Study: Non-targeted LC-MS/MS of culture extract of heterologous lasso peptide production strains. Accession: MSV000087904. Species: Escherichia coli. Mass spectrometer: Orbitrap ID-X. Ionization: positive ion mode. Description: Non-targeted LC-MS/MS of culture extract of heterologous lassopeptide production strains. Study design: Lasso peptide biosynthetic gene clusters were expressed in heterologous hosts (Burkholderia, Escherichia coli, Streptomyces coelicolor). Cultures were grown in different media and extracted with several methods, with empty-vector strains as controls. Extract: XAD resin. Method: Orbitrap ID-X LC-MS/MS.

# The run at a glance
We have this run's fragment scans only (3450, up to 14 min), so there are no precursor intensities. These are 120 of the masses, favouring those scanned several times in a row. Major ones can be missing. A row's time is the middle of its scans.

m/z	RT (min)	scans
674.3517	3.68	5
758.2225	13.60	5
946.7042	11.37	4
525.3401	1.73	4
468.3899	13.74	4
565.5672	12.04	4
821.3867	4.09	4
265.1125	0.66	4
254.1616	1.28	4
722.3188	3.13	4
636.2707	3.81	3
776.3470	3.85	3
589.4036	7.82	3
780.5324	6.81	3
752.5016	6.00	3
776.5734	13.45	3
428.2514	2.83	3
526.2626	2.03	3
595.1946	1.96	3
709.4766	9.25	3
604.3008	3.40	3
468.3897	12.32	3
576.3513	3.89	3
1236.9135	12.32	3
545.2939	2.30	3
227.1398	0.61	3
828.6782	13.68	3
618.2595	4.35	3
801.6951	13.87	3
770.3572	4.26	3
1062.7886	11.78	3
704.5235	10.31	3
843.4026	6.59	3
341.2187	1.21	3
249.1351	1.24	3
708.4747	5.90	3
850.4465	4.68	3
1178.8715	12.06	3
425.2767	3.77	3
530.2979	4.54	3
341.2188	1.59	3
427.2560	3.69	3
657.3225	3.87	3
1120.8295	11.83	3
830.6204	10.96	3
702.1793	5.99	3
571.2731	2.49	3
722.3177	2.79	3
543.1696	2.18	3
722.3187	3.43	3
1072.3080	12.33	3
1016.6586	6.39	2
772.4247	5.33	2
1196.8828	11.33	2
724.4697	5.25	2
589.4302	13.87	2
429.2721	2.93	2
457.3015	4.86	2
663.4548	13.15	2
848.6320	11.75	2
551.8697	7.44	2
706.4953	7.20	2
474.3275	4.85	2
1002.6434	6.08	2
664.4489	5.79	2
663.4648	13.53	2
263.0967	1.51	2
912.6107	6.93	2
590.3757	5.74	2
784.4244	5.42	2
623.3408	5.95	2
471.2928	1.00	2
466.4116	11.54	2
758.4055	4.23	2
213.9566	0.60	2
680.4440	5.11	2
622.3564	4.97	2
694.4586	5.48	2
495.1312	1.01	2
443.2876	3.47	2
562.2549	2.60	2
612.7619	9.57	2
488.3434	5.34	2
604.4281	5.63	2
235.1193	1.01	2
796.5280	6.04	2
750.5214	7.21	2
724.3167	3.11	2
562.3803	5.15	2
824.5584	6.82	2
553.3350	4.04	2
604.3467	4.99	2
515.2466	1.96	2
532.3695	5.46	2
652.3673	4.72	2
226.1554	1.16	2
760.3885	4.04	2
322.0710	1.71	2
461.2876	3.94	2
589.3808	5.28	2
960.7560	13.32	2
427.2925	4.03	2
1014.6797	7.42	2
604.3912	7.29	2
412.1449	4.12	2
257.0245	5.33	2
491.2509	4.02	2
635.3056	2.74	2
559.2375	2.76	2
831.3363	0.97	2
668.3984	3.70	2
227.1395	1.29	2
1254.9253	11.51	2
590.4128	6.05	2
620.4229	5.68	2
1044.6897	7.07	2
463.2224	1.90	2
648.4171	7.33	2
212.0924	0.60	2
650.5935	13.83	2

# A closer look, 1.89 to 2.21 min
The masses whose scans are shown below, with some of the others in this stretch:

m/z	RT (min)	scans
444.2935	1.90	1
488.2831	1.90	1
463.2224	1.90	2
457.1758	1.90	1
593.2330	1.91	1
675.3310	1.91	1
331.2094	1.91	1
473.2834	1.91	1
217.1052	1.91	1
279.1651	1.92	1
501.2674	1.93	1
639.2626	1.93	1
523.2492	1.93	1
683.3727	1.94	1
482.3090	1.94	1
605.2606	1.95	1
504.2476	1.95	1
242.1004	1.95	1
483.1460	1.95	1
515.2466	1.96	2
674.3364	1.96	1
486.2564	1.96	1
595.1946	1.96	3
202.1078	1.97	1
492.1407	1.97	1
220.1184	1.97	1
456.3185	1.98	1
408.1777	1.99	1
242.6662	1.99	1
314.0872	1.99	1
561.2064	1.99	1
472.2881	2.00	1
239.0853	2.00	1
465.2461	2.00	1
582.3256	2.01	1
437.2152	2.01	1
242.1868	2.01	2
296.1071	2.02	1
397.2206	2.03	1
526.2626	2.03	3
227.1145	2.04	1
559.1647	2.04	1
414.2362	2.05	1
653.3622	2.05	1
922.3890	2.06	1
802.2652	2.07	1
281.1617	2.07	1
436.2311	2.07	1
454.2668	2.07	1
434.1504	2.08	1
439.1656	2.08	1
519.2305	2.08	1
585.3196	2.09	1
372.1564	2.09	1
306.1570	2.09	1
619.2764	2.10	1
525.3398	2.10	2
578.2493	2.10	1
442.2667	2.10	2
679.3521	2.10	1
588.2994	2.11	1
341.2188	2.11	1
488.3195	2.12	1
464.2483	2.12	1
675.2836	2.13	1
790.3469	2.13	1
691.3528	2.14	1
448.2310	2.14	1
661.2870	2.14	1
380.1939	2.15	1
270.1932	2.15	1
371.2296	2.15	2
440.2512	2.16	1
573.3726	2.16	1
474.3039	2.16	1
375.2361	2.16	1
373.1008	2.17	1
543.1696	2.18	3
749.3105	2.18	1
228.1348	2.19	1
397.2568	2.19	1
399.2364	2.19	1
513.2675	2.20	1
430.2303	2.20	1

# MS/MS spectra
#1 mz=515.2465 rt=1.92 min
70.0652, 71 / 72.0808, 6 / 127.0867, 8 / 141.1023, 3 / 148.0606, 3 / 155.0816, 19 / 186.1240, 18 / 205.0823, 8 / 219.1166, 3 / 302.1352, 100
Ion C21H35N6O9+, likely [M+H]+ of C21H34N6O9; structure open. Estimated probability 0.99. Class: Carboxylic acids and derivatives.
Peaks: m/z 70.0652 C4H8N+; m/z 72.0808 C4H10N+; m/z 127.0867 C6H11N2O+; m/z 155.0816 C7H11N2O2+; m/z 186.1240 C8H16N3O2+; m/z 205.0823 C7H13N2O5+; m/z 302.1352 C12H20N3O6+
Structure candidates for C21H34N6O9 [M+H]+, most likely first: CC(C)C(NC(=O)C(N)CC(N)=O)C(=O)N1CCCC1C(=O)NCC(=O)NC(CCC(=O)O)C(=O)O (in silico) 0.21; something else 0.79

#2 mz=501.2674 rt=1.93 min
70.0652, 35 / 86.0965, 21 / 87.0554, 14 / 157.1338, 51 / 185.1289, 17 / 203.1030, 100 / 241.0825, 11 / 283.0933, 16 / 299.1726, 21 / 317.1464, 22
Ion C21H37N6O8+, likely [M+H]+ of C21H36N6O8; structure open. Estimated probability 0.99.
Peaks: m/z 70.0652 C4H8N+; m/z 86.0965 C5H12N+; m/z 87.0554 C3H7N2O+; m/z 157.1338 C8H17N2O+; m/z 185.1289 C9H17N2O2+; m/z 203.1030 C8H15N2O4+; m/z 283.0933 C12H15N2O6+; m/z 317.1464 C12H21N4O6+ (loss of C9H16N2O2)
Structure candidates for C21H36N6O8 [M+H]+, most likely first: CC(C)CC(NC(=O)C(C)N)C(=O)NC(CC(N)=O)C(=O)N1CCCC1C(=O)NC(CO)C(=O)O (in silico) 0.16; CC(C)CC(NC(=O)C(C)N)C(=O)NC(CC(N)=O)C(=O)NC(CO)C(=O)N1CCCC1C(=O)O 0.03; something else 0.81

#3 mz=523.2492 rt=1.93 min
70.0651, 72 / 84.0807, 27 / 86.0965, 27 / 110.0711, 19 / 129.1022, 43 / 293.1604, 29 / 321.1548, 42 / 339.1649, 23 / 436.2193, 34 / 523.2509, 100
Elutes with scan 2, and together they fit one molecule, C21H36N6O8, as [M+H]+ there and [M+Na]+ here. So this ion is probably C21H36N6NaO8+.
Peaks: m/z 70.0651 C4H8N+; m/z 84.0807 C5H10N+; m/z 86.0965 C5H12N+; m/z 110.0711 C5H8N3+; m/z 129.1022 C6H13N2O+; m/z 436.2193 C20H30N5O6+; m/z 523.2509 precursor

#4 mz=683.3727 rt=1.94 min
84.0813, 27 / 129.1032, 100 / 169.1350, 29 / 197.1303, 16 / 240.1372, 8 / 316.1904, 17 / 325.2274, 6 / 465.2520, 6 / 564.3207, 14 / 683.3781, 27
Ion C30H51N8O10+, likely [M+H]+ of C30H50N8O10; structure open. Estimated probability 0.90. Class: Carboxylic acids and derivatives.
Peaks: m/z 84.0813 C5H10N+; m/z 129.1032 C6H13N2O+; m/z 316.1904 C19H26NO3+; m/z 325.2274 C21H29N2O+; m/z 564.3207 C22H44N8O9+•; m/z 683.3781 precursor
Structure candidates for C30H50N8O10 [M+H]+, most likely first: CC(C)C(NC(=O)C1CCCN1C(=O)C(CCCCN)NC(=O)C(CCC(N)=O)NC(=O)C1CCC(=O)N1)C(=O)NC(C(=O)O)C(C)O (in silico) 0.15; something else 0.85

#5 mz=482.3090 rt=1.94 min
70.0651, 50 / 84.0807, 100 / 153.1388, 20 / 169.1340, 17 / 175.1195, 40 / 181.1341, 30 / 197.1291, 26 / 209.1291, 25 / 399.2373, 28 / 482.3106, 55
Small ions: 169.1340 C9H17N2O+, 153.1388 C9H17N2+, 84.0807 C5H10N+, 70.0651 C4H8N+.

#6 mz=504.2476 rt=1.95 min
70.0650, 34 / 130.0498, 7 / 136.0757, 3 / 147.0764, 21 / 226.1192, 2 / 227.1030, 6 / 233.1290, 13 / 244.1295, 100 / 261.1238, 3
Ion formula C24H34N5O7+; adduct and structure open. Estimated probability 1.00. Class: Polypeptides.
Peaks: m/z 70.0650 C4H8N+; m/z 130.0498 C5H8NO3+; m/z 147.0764 C5H11N2O3+; m/z 227.1030 C10H15N2O4+; m/z 233.1290 C13H17N2O2+; m/z 244.1295 C10H18N3O4+

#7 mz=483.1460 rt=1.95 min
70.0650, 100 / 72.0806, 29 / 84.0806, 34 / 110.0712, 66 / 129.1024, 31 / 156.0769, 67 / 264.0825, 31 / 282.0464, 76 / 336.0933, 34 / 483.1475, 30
Small ions: 156.0769 C6H10N3O2+, 129.1024 C6H13N2O+, 110.0712 C5H8N3+, 84.0806 C5H10N+, 72.0806 C4H10N+, 70.0650 C4H8N+.

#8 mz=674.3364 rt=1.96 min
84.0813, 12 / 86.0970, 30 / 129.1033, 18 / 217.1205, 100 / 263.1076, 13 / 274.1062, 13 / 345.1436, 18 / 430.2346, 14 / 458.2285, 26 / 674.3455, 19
Small ions: 86.0970 C5H12N+, 84.0813 C5H10N+.

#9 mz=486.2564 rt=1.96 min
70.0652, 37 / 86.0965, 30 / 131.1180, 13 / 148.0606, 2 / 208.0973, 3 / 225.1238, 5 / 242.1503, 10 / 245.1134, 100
Ion formula C21H36N5O8+; adduct and structure open. Estimated probability 1.00.
Peaks: m/z 70.0652 C4H8N+; m/z 86.0965 C5H12N+; m/z 131.1180 C6H15N2O+; m/z 225.1238 C11H17N2O3+; m/z 242.1503 C11H20N3O3+; m/z 245.1134 C10H17N2O5+

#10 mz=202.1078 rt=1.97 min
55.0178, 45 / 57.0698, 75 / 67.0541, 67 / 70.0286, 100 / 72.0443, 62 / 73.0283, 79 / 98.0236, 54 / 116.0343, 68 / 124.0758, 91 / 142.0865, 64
Ion formula C9H16NO4+; adduct and structure open. Estimated probability 1.00.
Peaks: m/z 55.0178 C3H3O+ (loss of C6H13NO3); m/z 57.0698 C4H9+ (loss of C5H7NO4); m/z 67.0541 C5H7+ (loss of C4H9NO4); m/z 70.0286 C3H4NO+ (loss of C6H12O3); m/z 72.0443 C3H6NO+ (loss of C6H10O3); m/z 73.0283 C3H5O2+ (loss of C6H11NO2); m/z 98.0236 C4H4NO2+ (loss of C5H12O2); m/z 116.0343 C4H6NO3+ (loss of C5H10O); m/z 124.0758 C7H10NO+ (loss of C2H6O3); m/z 142.0865 C7H12NO2+ (loss of C2H4O2)

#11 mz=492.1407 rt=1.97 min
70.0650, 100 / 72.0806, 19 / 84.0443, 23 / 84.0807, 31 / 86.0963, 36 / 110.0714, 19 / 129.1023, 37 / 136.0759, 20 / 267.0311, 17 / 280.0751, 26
Small ions: 136.0759 C8H10NO+, 129.1023 C6H13N2O+, 110.0714 C5H8N3+, 86.0963 C5H12N+, 84.0807 C5H10N+, 84.0443 C4H6NO+, 72.0806 C4H10N+, 70.0650 C4H8N+. Ranked ion formulas (unconfirmed): C25H22N3O8+ 0.14.

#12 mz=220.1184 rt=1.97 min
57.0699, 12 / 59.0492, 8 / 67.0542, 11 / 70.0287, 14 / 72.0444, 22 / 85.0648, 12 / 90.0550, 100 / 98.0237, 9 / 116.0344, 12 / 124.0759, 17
[M+H]+, C9H17NO5, C(O)C(C)(C)C(O)C(=O)NCCC(=O)O, pantothenic acid [level 2]. (Organic oxygen compounds / Organooxygen compounds).
Peaks: m/z 57.0699 C4H9+ (loss of C5H9NO5); m/z 59.0492 C3H7O+ (loss of C6H11NO4); m/z 67.0542 C5H7+ (loss of C4H11NO5); m/z 70.0287 C3H4NO+ (loss of C6H14O4); m/z 72.0444 C3H6NO+ (loss of C6H12O4); m/z 85.0648 C5H9O+ (loss of C4H9NO4); m/z 90.0550 C3H8NO2+ (loss of C6H10O3); m/z 98.0237 C4H4NO2+; m/z 116.0344 C4H6NO3+ (*C(=O)NCCC(=O)O); m/z 124.0759 C7H10NO+

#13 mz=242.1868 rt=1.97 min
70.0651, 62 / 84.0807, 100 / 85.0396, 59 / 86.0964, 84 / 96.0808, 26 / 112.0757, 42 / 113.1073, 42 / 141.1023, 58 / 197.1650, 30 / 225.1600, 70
Ion C12H24N3O2+, likely [M+H]+ of C12H23N3O2; structure open. Estimated probability 0.72.
Peaks: m/z 70.0651 C4H8N+ (loss of C8H16N2O2); m/z 84.0807 C5H10N+ (loss of C7H14N2O2); m/z 85.0396 C3H5N2O+ (loss of C9H19NO); m/z 86.0964 C5H12N+ (loss of C7H12N2O2); m/z 96.0808 C6H10N+ (loss of C6H14N2O2); m/z 112.0757 C6H10NO+ (loss of C6H14N2O); m/z 113.1073 C6H13N2+ (loss of C6H11NO2); m/z 141.1023 C7H13N2O+ (loss of C5H11NO); m/z 197.1650 C11H21N2O+ (loss of CH3NO); m/z 225.1600 C12H21N2O2+ (loss of NH3)
Structure candidates for C12H23N3O2 [M+H]+, most likely first: 3-(4-aminobutyl)-6-(2-methylpropyl)piperazine-2,5-dione, CC(C)CC1NC(=O)C(CCCCN)NC1=O 0.34; 3-(4-aminobutyl)-6-[(2S)-butan-2-yl]piperazine-2,5-dione, CCC(C)C1NC(=O)C(CCCCN)NC1=O (in silico) 0.12; something else 0.54

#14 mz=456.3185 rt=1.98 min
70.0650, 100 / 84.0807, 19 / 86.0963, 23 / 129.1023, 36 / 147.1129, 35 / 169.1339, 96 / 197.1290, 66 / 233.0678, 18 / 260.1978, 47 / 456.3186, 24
Ion C22H42N5O5+, likely [M+H]+ of C22H41N5O5; structure open. Estimated probability 0.98. Class: Polypeptides.
Peaks: m/z 70.0650 C4H8N+; m/z 84.0807 C5H10N+; m/z 86.0963 C5H12N+; m/z 129.1023 C6H13N2O+; m/z 147.1129 C6H15N2O2+; m/z 169.1339 C9H17N2O+; m/z 197.1290 C10H17N2O2+; m/z 233.0678 C10H9N4O3+; m/z 260.1978 C12H26N3O3+ (loss of C10H16N2O2); m/z 456.3186 precursor
Structure candidates for C22H41N5O5 [M+H]+, most likely first: CC(C)CC(NC(=O)C(NC(=O)C1CCCN1)C(C)C)C(=O)NC(CCCCN)C(=O)O (in silico) 0.06; CCC(C)C(NC(=O)C(NC(=O)C1CCCN1)C(C)C)C(=O)NC(CCCCN)C(=O)O (in silico) 0.04; something else 0.90

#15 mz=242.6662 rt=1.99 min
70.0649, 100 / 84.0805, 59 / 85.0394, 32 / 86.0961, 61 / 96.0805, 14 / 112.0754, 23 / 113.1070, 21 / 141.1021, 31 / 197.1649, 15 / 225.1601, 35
Unknown.

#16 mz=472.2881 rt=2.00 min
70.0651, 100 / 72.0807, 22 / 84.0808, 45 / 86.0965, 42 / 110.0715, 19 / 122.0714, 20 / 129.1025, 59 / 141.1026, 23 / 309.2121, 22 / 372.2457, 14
Tentative composition C20H38N7O6+. A better scan would help confirm this. Estimated probability 0.57.
Peaks: m/z 70.0651 C4H8N+; m/z 72.0807 C4H10N+; m/z 84.0808 C5H10N+; m/z 86.0965 C5H12N+; m/z 110.0715 C5H8N3+; m/z 122.0714 C6H8N3+; m/z 129.1025 C6H13N2O+; m/z 141.1026 C7H13N2O+

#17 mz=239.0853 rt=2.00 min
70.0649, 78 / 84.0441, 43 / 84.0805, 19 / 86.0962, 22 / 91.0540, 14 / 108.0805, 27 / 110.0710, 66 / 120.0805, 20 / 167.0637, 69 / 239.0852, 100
Small ions: 120.0805 C8H10N+, 108.0805 C7H10N+, 91.0540 C7H7+, 86.0962 C5H12N+, 84.0805 C5H10N+, 84.0441 C4H6NO+, 70.0649 C4H8N+.

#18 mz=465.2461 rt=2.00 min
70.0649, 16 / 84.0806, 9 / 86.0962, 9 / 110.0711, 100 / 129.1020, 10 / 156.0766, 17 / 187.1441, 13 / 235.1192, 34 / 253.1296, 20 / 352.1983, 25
Tentative composition C21H33N6O6+. Estimated probability 0.81.
Peaks: m/z 70.0649 C4H8N+; m/z 84.0806 C5H10N+; m/z 86.0962 C5H12N+; m/z 110.0711 C5H8N3+; m/z 129.1020 C6H13N2O+; m/z 156.0766 C6H10N3O2+; m/z 187.1441 C9H19N2O2+; m/z 235.1192 C11H15N4O2+; m/z 253.1296 C11H17N4O3+; m/z 352.1983 C16H26N5O4+ (loss of C5H7NO2)

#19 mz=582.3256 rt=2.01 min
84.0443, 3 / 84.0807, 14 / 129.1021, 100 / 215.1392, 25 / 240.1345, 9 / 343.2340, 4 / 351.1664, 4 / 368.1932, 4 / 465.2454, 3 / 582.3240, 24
Ion C26H44N7O8+, likely [M+H]+ of C26H43N7O8; structure open. Estimated probability 0.98. Class: Polypeptides.
Peaks: m/z 84.0807 C5H10N+; m/z 129.1021 C6H13N2O+; m/z 215.1392 C10H19N2O3+; m/z 240.1345 C11H18N3O3+; m/z 343.2340 C16H31N4O4+; m/z 368.1932 C16H26N5O5+; m/z 582.3240 precursor

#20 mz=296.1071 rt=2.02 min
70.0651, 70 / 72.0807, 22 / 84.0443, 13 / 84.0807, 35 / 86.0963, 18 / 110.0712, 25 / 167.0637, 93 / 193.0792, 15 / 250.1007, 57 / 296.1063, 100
Ion C13H18N3O3S+, likely [M+H]+ of C13H17N3O3S; structure open. Estimated probability 0.73.
Peaks: m/z 70.0651 C4H8N+; m/z 72.0807 C4H10N+; m/z 84.0443 C4H6NO+; m/z 84.0807 C5H10N+; m/z 86.0963 C5H12N+; m/z 110.0712 C5H8N3+ (loss of C8H10O3S); m/z 167.0637 C8H11N2S+ (loss of C5H7NO3); m/z 193.0792 C10H13N2S+ (loss of C3H5NO3); m/z 250.1007 C12H16N3OS+ (loss of CH2O2); m/z 296.1063 precursor

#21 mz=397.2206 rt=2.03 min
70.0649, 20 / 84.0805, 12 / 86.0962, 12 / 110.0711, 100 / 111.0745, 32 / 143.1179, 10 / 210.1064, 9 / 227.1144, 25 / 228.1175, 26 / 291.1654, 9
Ion C17H29N6O5+, likely [M+H]+ of C17H28N6O5; structure open. Estimated probability 0.93. Class: Polypeptides.
Peaks: m/z 70.0649 C4H8N+; m/z 84.0805 C5H10N+; m/z 86.0962 C5H12N+; m/z 110.0711 C5H8N3+; m/z 143.1179 C7H15N2O+; m/z 227.1144 C9H15N4O3+ (loss of C8H14N2O2); m/z 291.1654 C11H23N4O5+ (loss of C6H6N2)

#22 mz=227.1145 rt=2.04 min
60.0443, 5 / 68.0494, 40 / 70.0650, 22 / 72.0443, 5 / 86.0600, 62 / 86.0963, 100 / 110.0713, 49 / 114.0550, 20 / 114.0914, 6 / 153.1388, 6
Ion formula C9H15N4O3+; adduct and structure open. Estimated probability 1.00. Class: Carboxylic acids and derivatives. Possibly formed in the source.
Peaks: m/z 60.0443 C2H6NO+ (loss of C7H9N3O2); m/z 68.0494 C4H6N+ (loss of C5H9N3O3); m/z 70.0650 C4H8N+ (loss of C5H7N3O3); m/z 72.0443 C3H6NO+ (loss of C6H9N3O2); m/z 86.0600 C4H8NO+ (loss of C5H7N3O2); m/z 86.0963 C5H12N+ (loss of C4H3N3O3); m/z 110.0713 C5H8N3+ (loss of C4H7NO3); m/z 114.0550 C5H8NO2+ (loss of C4H7N3O); m/z 114.0914 C6H12NO+ (loss of C3H3N3O2)

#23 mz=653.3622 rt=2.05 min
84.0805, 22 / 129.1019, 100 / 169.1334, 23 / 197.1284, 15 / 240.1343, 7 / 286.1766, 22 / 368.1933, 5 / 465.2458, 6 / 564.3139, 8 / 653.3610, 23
Ion C29H49N8O9+, likely [M+H]+ of C29H48N8O9; structure open. Estimated probability 0.99. Class: Polypeptides.
Peaks: m/z 84.0805 C5H10N+; m/z 129.1019 C6H13N2O+; m/z 169.1334 C9H17N2O+; m/z 197.1284 C10H17N2O2+; m/z 240.1343 C11H18N3O3+; m/z 465.2458 C21H33N6O6+ (loss of C8H16N2O3); m/z 564.3139 C26H42N7O7+ (loss of C3H7NO2); m/z 653.3610 precursor
Structure candidates for C29H48N8O9 [M+H]+, most likely first: CC(NC(=O)C(NC(=O)C1CCCN1C(=O)C(CCCCN)NC(=O)C(CCC(N)=O)NC(=O)C1CCC(=O)N1)C(C)C)C(=O)O (in silico) 0.10; something else 0.90

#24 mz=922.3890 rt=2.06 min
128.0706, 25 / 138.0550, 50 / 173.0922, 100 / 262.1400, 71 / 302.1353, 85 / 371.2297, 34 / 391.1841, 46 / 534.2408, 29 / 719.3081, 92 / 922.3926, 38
Formula C37H59N7O20, ion [M+H]+. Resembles (NAG)(anNAM)-AemA (CC(=O)NC1C(OC2C3COC(O3)C(NC(C)=O)C2OC(C)C(=O)NC(C)C(=O)NC(CCC(=O)NC(CCCC(N)C(=O)O)C(=O)NC(C)C(=O)O)C(=O)O)OC(CO)C(O)C1O) but not peak for peak; possibly an isomer. Compound class: Organic acids and derivatives / Carboxylic acids and derivatives.
Peaks: m/z 128.0706 C6H10NO2+; m/z 138.0550 C7H8NO2+; m/z 173.0922 C7H13N2O3+; m/z 922.3926 precursor

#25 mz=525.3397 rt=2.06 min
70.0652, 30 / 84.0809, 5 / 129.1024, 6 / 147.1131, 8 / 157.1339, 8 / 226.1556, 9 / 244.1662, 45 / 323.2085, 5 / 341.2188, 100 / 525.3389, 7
Ion C25H45N6O6+, likely [M+H]+ of C25H44N6O6; structure open. Estimated probability 0.98. Class: Polypeptides.
Peaks: m/z 70.0652 C4H8N+; m/z 84.0809 C5H10N+; m/z 129.1024 C6H13N2O+; m/z 147.1131 C6H15N2O2+; m/z 157.1339 C8H17N2O+; m/z 226.1556 C11H20N3O2+; m/z 244.1662 C11H22N3O3+; m/z 323.2085 C16H27N4O3+; m/z 341.2188 C16H29N4O4+ (loss of C9H16N2O2); m/z 525.3389 precursor
Structure candidates for C25H44N6O6 [M+H]+, most likely first: CCC(C)C(NC(=O)C(C)N)C(=O)N1CCCC1C(=O)N1CCCC1C(=O)NC(CCCCN)C(=O)O (in silico) 0.15; CC(C)CC(NC(=O)C(C)N)C(=O)N1CCCC1C(=O)N1CCCC1C(=O)NC(CCCCN)C(=O)O (in silico) 0.09; something else 0.76

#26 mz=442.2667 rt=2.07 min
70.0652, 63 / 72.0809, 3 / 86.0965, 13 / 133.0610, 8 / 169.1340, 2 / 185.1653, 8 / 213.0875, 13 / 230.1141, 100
Ion C20H36N5O6+, likely [M+H]+ of C20H35N5O6; structure open. Estimated probability 1.00.
Peaks: m/z 70.0652 C4H8N+; m/z 86.0965 C5H12N+; m/z 133.0610 C4H9N2O3+; m/z 185.1653 C10H21N2O+; m/z 213.0875 C9H13N2O4+; m/z 230.1141 C9H16N3O4+
Structure candidates for C20H35N5O6 [M+H]+, most likely first: CC(C)CC(N)C(=O)NC(C(=O)N1CCCC1C(=O)NC(CC(N)=O)C(=O)O)C(C)C (in silico) 0.07; CCC(C)C(N)C(=O)NC(C(=O)N1CCCC1C(=O)NC(CC(N)=O)C(=O)O)C(C)C (in silico) 0.04; something else 0.89

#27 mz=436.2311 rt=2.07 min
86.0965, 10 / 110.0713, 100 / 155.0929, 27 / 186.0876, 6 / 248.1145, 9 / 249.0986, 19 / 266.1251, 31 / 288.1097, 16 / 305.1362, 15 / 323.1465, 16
Ion C19H30N7O5+, likely [M+H]+ of C19H29N7O5; structure open. Estimated probability 0.97.
Peaks: m/z 86.0965 C5H12N+; m/z 110.0713 C5H8N3+; m/z 155.0929 C6H11N4O+; m/z 186.0876 C7H12N3O3+; m/z 248.1145 C11H14N5O2+ (loss of C8H16N2O3); m/z 249.0986 C11H13N4O3+ (loss of C8H17N3O2); m/z 266.1251 C11H16N5O3+ (loss of C8H14N2O2); m/z 288.1097 C13H14N5O3+ (loss of C6H16N2O2); m/z 305.1362 C13H17N6O3+ (loss of C6H13NO2); m/z 323.1465 C13H19N6O4+ (loss of C6H11NO)

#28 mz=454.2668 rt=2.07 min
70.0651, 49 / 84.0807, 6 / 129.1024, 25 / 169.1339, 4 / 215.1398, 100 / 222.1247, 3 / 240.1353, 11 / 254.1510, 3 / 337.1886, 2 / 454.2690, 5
Ion formula C21H36N5O6+; adduct and structure open. Estimated probability 0.99. Class: Polypeptides.
Peaks: m/z 70.0651 C4H8N+; m/z 84.0807 C5H10N+; m/z 129.1024 C6H13N2O+; m/z 169.1339 C9H17N2O+; m/z 215.1398 C10H19N2O3+; m/z 240.1353 C11H18N3O3+; m/z 454.2690 precursor

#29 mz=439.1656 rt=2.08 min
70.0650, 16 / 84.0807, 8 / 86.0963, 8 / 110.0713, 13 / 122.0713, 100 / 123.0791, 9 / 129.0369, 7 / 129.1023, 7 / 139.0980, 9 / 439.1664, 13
Small ions: 139.0980 C6H11N4+, 129.1023 C6H13N2O+, 122.0713 C6H8N3+, 110.0713 C5H8N3+, 86.0963 C5H12N+, 84.0807 C5H10N+, 70.0650 C4H8N+. Ranked ion formulas (unconfirmed): C19H27N4O6S+ 0.29.

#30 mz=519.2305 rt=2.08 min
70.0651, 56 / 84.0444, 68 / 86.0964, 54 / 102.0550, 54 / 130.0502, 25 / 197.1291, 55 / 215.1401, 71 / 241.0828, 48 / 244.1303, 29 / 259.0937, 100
Ion C21H35N4O11+, likely [M+H]+ of C21H34N4O11; structure open. Estimated probability 0.94.
Peaks: m/z 70.0651 C4H8N+; m/z 84.0444 C4H6NO+; m/z 86.0964 C5H12N+; m/z 102.0550 C4H8NO2+; m/z 130.0502 C5H8NO3+; m/z 197.1291 C10H17N2O2+; m/z 215.1401 C10H19N2O3+; m/z 241.0828 C10H13N2O5+; m/z 259.0937 C10H15N2O6+
Structure candidates for C21H34N4O11 [M+H]+, most likely first: CC(C)CC(NC(=O)C(N)CCC(=O)O)C(=O)NC(CCC(=O)O)C(=O)NC(CCC(=O)O)C(=O)O (in silico) 0.15; something else 0.85

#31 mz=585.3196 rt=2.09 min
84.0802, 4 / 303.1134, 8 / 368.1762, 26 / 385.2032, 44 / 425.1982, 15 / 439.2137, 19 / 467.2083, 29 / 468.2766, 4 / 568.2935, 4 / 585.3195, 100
Small ions: 84.0802 C5H10N+.

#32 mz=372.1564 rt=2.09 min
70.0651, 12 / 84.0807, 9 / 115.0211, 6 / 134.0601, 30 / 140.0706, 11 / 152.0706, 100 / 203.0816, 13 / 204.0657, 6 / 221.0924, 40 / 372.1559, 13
Ion C19H22N3O5+, likely [M+H]+ of C19H21N3O5; structure open. Estimated probability 0.87.
Peaks: m/z 70.0651 C4H8N+; m/z 84.0807 C5H10N+; m/z 134.0601 C8H8NO+; m/z 140.0706 C7H10NO2+; m/z 152.0706 C8H10NO2+; m/z 203.0816 C11H11N2O2+ (loss of C8H11NO3); m/z 204.0657 C11H10NO3+ (loss of C8H12N2O2); m/z 221.0924 C11H13N2O3+ (loss of C8H9NO2); m/z 372.1559 precursor

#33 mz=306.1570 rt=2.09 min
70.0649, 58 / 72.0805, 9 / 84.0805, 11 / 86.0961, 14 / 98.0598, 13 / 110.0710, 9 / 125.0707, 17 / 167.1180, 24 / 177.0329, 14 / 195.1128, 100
Tentative composition C14H20N5O3+. A better scan would help confirm this. Estimated probability 0.64.
Peaks: m/z 70.0649 C4H8N+; m/z 72.0805 C4H10N+; m/z 84.0805 C5H10N+; m/z 86.0961 C5H12N+; m/z 98.0598 C5H8NO+; m/z 110.0710 C5H8N3+ (loss of C9H12N2O3); m/z 125.0707 C6H9N2O+ (loss of C8H11N3O2); m/z 167.1180 C9H15N2O+ (loss of C5H5N3O2); m/z 195.1128 C10H15N2O2+ (loss of C4H5N3O)

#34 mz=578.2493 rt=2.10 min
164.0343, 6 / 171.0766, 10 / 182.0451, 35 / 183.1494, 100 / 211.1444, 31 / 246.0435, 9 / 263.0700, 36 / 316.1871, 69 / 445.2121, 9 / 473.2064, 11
Ion C23H40N5O10S+, likely [M+H]+ of C23H39N5O10S; structure open. Estimated probability 1.00. Class: Polypeptides.
Peaks: m/z 164.0343 C8H6NO3+; m/z 171.0766 C7H11N2O3+; m/z 182.0451 C8H8NO4+; m/z 183.1494 C10H19N2O+; m/z 211.1444 C11H19N2O2+; m/z 316.1871 C14H26N3O5+; m/z 473.2064 C20H33N4O7S+ (loss of C3H7NO3)
Structure candidates for C23H39N5O10S [M+H]+, most likely first: CCC(C)C(NC(=O)C1CCCN1C(=O)C(CCS(C)=O)NC(=O)C(N)CC(=O)O)C(=O)NC(CO)C(=O)O (in silico) 0.17; CC(C)CC(NC(=O)C1CCCN1C(=O)C(CCS(C)=O)NC(=O)C(N)CC(=O)O)C(=O)NC(CO)C(=O)O (in silico) 0.03; something else 0.80

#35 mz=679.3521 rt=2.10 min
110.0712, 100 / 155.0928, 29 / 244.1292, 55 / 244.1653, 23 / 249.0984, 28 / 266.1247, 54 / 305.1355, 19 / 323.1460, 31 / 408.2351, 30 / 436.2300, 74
Ion C29H47N10O9+, likely [M+H]+ of C29H46N10O9; structure open. Estimated probability 0.95. Class: Polypeptides.
Peaks: m/z 110.0712 C5H8N3+; m/z 155.0928 C6H11N4O+; m/z 244.1292 C10H18N3O4+; m/z 244.1653 C11H22N3O3+; m/z 249.0984 C11H13N4O3+
Structure candidates for C29H46N10O9 [M+H]+, most likely first: CC(C)CC(NC(=O)CNC(=O)C(CCC(N)=O)NC(=O)C(N)Cc1cnc[nH]1)C(=O)N1CCCC1C(=O)NC(CCC(N)=O)C(=O)O 0.46; CCC(C)C(NC(=O)CNC(=O)C(CCC(N)=O)NC(=O)C(N)Cc1cnc[nH]1)C(=O)N1CCCC1C(=O)NC(CCC(N)=O)C(=O)O (in silico) 0.05; something else 0.49

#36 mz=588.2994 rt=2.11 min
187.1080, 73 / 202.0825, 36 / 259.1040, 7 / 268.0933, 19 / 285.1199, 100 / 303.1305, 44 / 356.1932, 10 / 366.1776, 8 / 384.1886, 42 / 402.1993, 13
Ion C24H42N7O10+, likely [M+H]+ of C24H41N7O10; structure open. Estimated probability 0.97. Class: Carboxylic acids and derivatives.
Peaks: m/z 187.1080 C8H15N2O3+; m/z 202.0825 C7H12N3O4+; m/z 259.1040 C9H15N4O5+; m/z 285.1199 C11H17N4O5+; m/z 303.1305 C11H19N4O6+; m/z 384.1886 C16H26N5O6+; m/z 402.1993 C16H28N5O7+ (loss of C8H14N2O3)

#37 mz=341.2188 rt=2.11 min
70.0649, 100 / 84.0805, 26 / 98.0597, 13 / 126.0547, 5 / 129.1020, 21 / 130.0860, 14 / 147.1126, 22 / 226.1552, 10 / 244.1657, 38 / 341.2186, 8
prolylprolyllysine, C16H28N4O4, [M+H]+, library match (level 2). SMILES NCCCCC(NC(=O)C1CCCN1C(=O)C1CCCN1)C(=O)O.
Peaks: m/z 70.0649 C4H8N+ pyrrolinium (proline/pyrrolidine immonium); m/z 84.0805 C5H10N+; m/z 98.0597 C5H8NO+ (*C(=O)C1CCCN1); m/z 126.0547 C6H8NO2+; m/z 129.1020 C6H13N2O+; m/z 130.0860 C6H12NO2+ (*C(CCCCN)C(=O)O); m/z 147.1126 C6H15N2O2+ (*NC(CCCCN)C(=O)O); m/z 226.1552 C11H20N3O2+ (loss of C5H9NO2); m/z 244.1657 C11H22N3O3+ (*N1CCCC1C(=O)NC(CCCCN)C(=O)O); m/z 341.2186 precursor

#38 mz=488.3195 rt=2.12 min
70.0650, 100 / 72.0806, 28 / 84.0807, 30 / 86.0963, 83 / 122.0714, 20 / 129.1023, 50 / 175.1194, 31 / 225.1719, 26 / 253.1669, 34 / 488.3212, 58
Tentative composition C21H42N7O6+. A better scan would help confirm this. Estimated probability 0.72.
Peaks: m/z 70.0650 C4H8N+; m/z 72.0806 C4H10N+; m/z 84.0807 C5H10N+; m/z 86.0963 C5H12N+; m/z 122.0714 C6H8N3+; m/z 129.1023 C6H13N2O+; m/z 175.1194 C6H15N4O2+; m/z 225.1719 C11H21N4O+; m/z 253.1669 C12H21N4O2+; m/z 488.3212 precursor

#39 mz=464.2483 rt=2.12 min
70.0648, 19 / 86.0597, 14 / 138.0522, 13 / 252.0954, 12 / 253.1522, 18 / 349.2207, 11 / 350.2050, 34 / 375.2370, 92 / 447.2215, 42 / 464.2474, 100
Appears at about the same time as scan 26, and together they fit one molecule, C20H35N5O6, as [M+H]+ there and [M+Na]+ here. That would make the ion C20H35N5NaO6+.
Peaks: m/z 70.0648 C4H8N+; m/z 86.0597 C4H8NO+; m/z 138.0522 C5H9NNaO2+; m/z 252.0954 C9H15N3NaO4+; m/z 253.1522 C11H22N2NaO3+; m/z 349.2207 C16H30N4NaO3+ (loss of C4H5NO3); m/z 375.2370 C18H32N4NaO3+ (loss of C2H3NO3); m/z 447.2215 C20H32N4NaO6+ (loss of NH3); m/z 464.2474 precursor
Structure candidates for C20H35N5O6 [M+Na]+, most likely first: CC(C)CC(N)C(=O)NC(C(=O)N1CCCC1C(=O)NC(CC(N)=O)C(=O)O)C(C)C (in silico) 0.13; CCC(C)C(N)C(=O)NC(C(=O)N1CCCC1C(=O)NC(CC(N)=O)C(=O)O)C(C)C (in silico) 0.03; something else 0.84

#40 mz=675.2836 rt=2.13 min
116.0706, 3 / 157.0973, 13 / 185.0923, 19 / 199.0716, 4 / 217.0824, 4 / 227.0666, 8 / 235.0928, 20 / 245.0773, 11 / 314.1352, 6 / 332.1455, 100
Ion C27H43N6O14+, likely [M+H]+ of C27H42N6O14; structure open. Estimated probability 0.98. Class: Polypeptides.
Peaks: m/z 157.0973 C7H13N2O2+; m/z 185.0923 C8H13N2O3+; m/z 227.0666 C9H11N2O5+; m/z 314.1352 C13H20N3O6+; m/z 332.1455 C13H22N3O7+

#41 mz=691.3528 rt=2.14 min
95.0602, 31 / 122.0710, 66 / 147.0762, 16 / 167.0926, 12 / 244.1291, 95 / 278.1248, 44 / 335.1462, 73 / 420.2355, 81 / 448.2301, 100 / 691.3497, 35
Ion C30H47N10O9+, likely [M+H]+ of C30H46N10O9; structure open. Estimated probability 0.91. Class: Polypeptides.
Peaks: m/z 95.0602 C5H7N2+; m/z 122.0710 C6H8N3+; m/z 147.0762 C5H11N2O3+; m/z 167.0926 C7H11N4O+; m/z 244.1291 C10H18N3O4+; m/z 691.3497 precursor

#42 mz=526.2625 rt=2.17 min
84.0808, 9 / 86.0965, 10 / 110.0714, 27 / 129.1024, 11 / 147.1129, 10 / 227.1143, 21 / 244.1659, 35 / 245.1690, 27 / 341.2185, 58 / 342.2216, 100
Tentatively CC(C)CC(NC(=O)CNC(=O)C(N)CCC(=O)O)C(=O)NC(Cc1cnc[nH]1)C(=O)NC(C)C(=O)O or a related isomer (C22H35N7O8, [M+H]+). Estimated probability 0.51.
Peaks: m/z 84.0808 C5H10N+; m/z 86.0965 C5H12N+; m/z 110.0714 C5H8N3+; m/z 129.1024 C6H13N2O+; m/z 147.1129 C6H15N2O2+; m/z 227.1143 C9H15N4O3+; m/z 244.1659 C11H22N3O3+
Structure candidates for C22H35N7O8 [M+H]+, most likely first: CC(C)CC(NC(=O)CNC(=O)C(N)CCC(=O)O)C(=O)NC(Cc1cnc[nH]1)C(=O)NC(C)C(=O)O 0.10; something else 0.90

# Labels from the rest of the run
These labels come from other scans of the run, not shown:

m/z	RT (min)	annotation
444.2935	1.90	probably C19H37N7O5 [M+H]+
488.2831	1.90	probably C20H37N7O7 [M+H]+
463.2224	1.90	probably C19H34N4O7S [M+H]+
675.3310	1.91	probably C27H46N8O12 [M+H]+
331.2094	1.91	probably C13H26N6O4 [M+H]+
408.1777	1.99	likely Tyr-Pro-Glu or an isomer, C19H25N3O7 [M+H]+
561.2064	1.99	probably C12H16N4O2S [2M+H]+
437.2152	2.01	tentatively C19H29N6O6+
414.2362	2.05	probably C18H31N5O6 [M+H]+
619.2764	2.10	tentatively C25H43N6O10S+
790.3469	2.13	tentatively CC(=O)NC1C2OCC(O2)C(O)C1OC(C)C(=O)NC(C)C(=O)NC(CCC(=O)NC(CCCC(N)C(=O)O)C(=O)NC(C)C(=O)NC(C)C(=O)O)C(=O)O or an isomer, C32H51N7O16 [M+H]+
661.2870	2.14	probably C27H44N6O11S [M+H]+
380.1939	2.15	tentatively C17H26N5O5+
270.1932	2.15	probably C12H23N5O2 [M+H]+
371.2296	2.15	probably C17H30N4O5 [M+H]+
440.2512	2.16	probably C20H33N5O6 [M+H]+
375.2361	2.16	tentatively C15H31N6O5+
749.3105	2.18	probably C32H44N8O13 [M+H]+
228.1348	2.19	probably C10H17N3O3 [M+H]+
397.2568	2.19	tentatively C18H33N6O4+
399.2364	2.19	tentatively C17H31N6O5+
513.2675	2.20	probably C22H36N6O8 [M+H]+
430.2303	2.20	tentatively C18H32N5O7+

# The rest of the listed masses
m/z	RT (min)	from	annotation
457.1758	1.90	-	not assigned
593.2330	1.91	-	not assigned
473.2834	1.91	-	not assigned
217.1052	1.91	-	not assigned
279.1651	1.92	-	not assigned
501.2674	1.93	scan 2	probably C21H36N6O8 [M+H]+
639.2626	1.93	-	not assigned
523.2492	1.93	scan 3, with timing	probably [M+Na]+ of the molecule that gives 501.2674 (C21H36N6O8)
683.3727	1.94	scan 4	probably C30H50N8O10 [M+H]+
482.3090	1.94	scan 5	not assigned
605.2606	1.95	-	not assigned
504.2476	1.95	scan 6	C24H34N5O7+
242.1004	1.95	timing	probably [M+Na]+ of the molecule that gives 220.1184 (putatively pantothenic acid)
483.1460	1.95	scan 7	not assigned
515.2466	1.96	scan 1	probably C21H34N6O9 [M+H]+
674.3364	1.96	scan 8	not assigned
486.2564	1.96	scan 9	C21H36N5O8+
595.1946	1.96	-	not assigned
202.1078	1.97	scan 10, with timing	probably [M+H-H2O]+ of the molecule that gives 220.1184 (putatively pantothenic acid)
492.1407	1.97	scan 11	not assigned
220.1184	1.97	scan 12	putatively pantothenic acid, C9H17NO5 [M+H]+
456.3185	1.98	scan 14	probably C22H41N5O5 [M+H]+
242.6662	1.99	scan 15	not assigned
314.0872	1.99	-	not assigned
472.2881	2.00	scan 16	tentatively C20H38N7O6+
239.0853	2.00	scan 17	not assigned
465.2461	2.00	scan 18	tentatively C21H33N6O6+
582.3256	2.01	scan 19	probably C26H43N7O8 [M+H]+
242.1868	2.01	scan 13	probably C12H23N3O2 [M+H]+
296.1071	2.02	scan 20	probably C13H17N3O3S [M+H]+
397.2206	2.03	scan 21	probably C17H28N6O5 [M+H]+
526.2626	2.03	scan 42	tentatively CC(C)CC(NC(=O)CNC(=O)C(N)CCC(=O)O)C(=O)NC(Cc1cnc[nH]1)C(=O)NC(C)C(=O)O or an isomer, C22H35N7O8 [M+H]+
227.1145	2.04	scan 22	C9H15N4O3+
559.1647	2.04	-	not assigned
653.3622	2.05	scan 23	probably C29H48N8O9 [M+H]+
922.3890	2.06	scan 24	tentatively (NAG)(anNAM)-AemA or an isomer, C37H59N7O20 [M+H]+
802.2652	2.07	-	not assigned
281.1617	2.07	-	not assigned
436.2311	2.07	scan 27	probably C19H29N7O5 [M+H]+
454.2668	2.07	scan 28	C21H36N5O6+
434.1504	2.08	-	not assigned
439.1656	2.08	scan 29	not assigned
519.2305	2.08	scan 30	probably C21H34N4O11 [M+H]+
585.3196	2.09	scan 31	not assigned
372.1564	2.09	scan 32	probably C19H21N3O5 [M+H]+
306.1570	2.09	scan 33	tentatively C14H20N5O3+
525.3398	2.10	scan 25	probably C25H44N6O6 [M+H]+
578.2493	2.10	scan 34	probably C23H39N5O10S [M+H]+
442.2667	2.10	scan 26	probably C20H35N5O6 [M+H]+
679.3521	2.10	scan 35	probably C29H46N10O9 [M+H]+
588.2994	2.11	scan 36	probably C24H41N7O10 [M+H]+
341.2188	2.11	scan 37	putatively prolylprolyllysine, C16H28N4O4 [M+H]+
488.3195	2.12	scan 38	tentatively C21H42N7O6+
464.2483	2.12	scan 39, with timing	probably [M+Na]+ of the molecule that gives 442.2667 (C20H35N5O6)
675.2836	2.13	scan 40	probably C27H42N6O14 [M+H]+
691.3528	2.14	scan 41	probably C30H46N10O9 [M+H]+
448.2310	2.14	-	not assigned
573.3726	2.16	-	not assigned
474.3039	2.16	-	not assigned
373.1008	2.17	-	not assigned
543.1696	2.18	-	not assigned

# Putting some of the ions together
- At 1.93 min, 2 masses probably come from one molecule, C21H36N6O8: 501.2674 [M+H]+ and 523.2492 [M+Na]+.
- At 1.97 min, 3 masses probably come from one molecule, putatively pantothenic acid (C9H17NO5): 220.1184 [M+H]+, 242.1004 [M+Na]+ and 202.1078 [M+H-H2O]+.
- At 2.10 min, 2 masses probably come from one molecule, C20H35N5O6: 442.2667 [M+H]+ and 464.2483 [M+Na]+.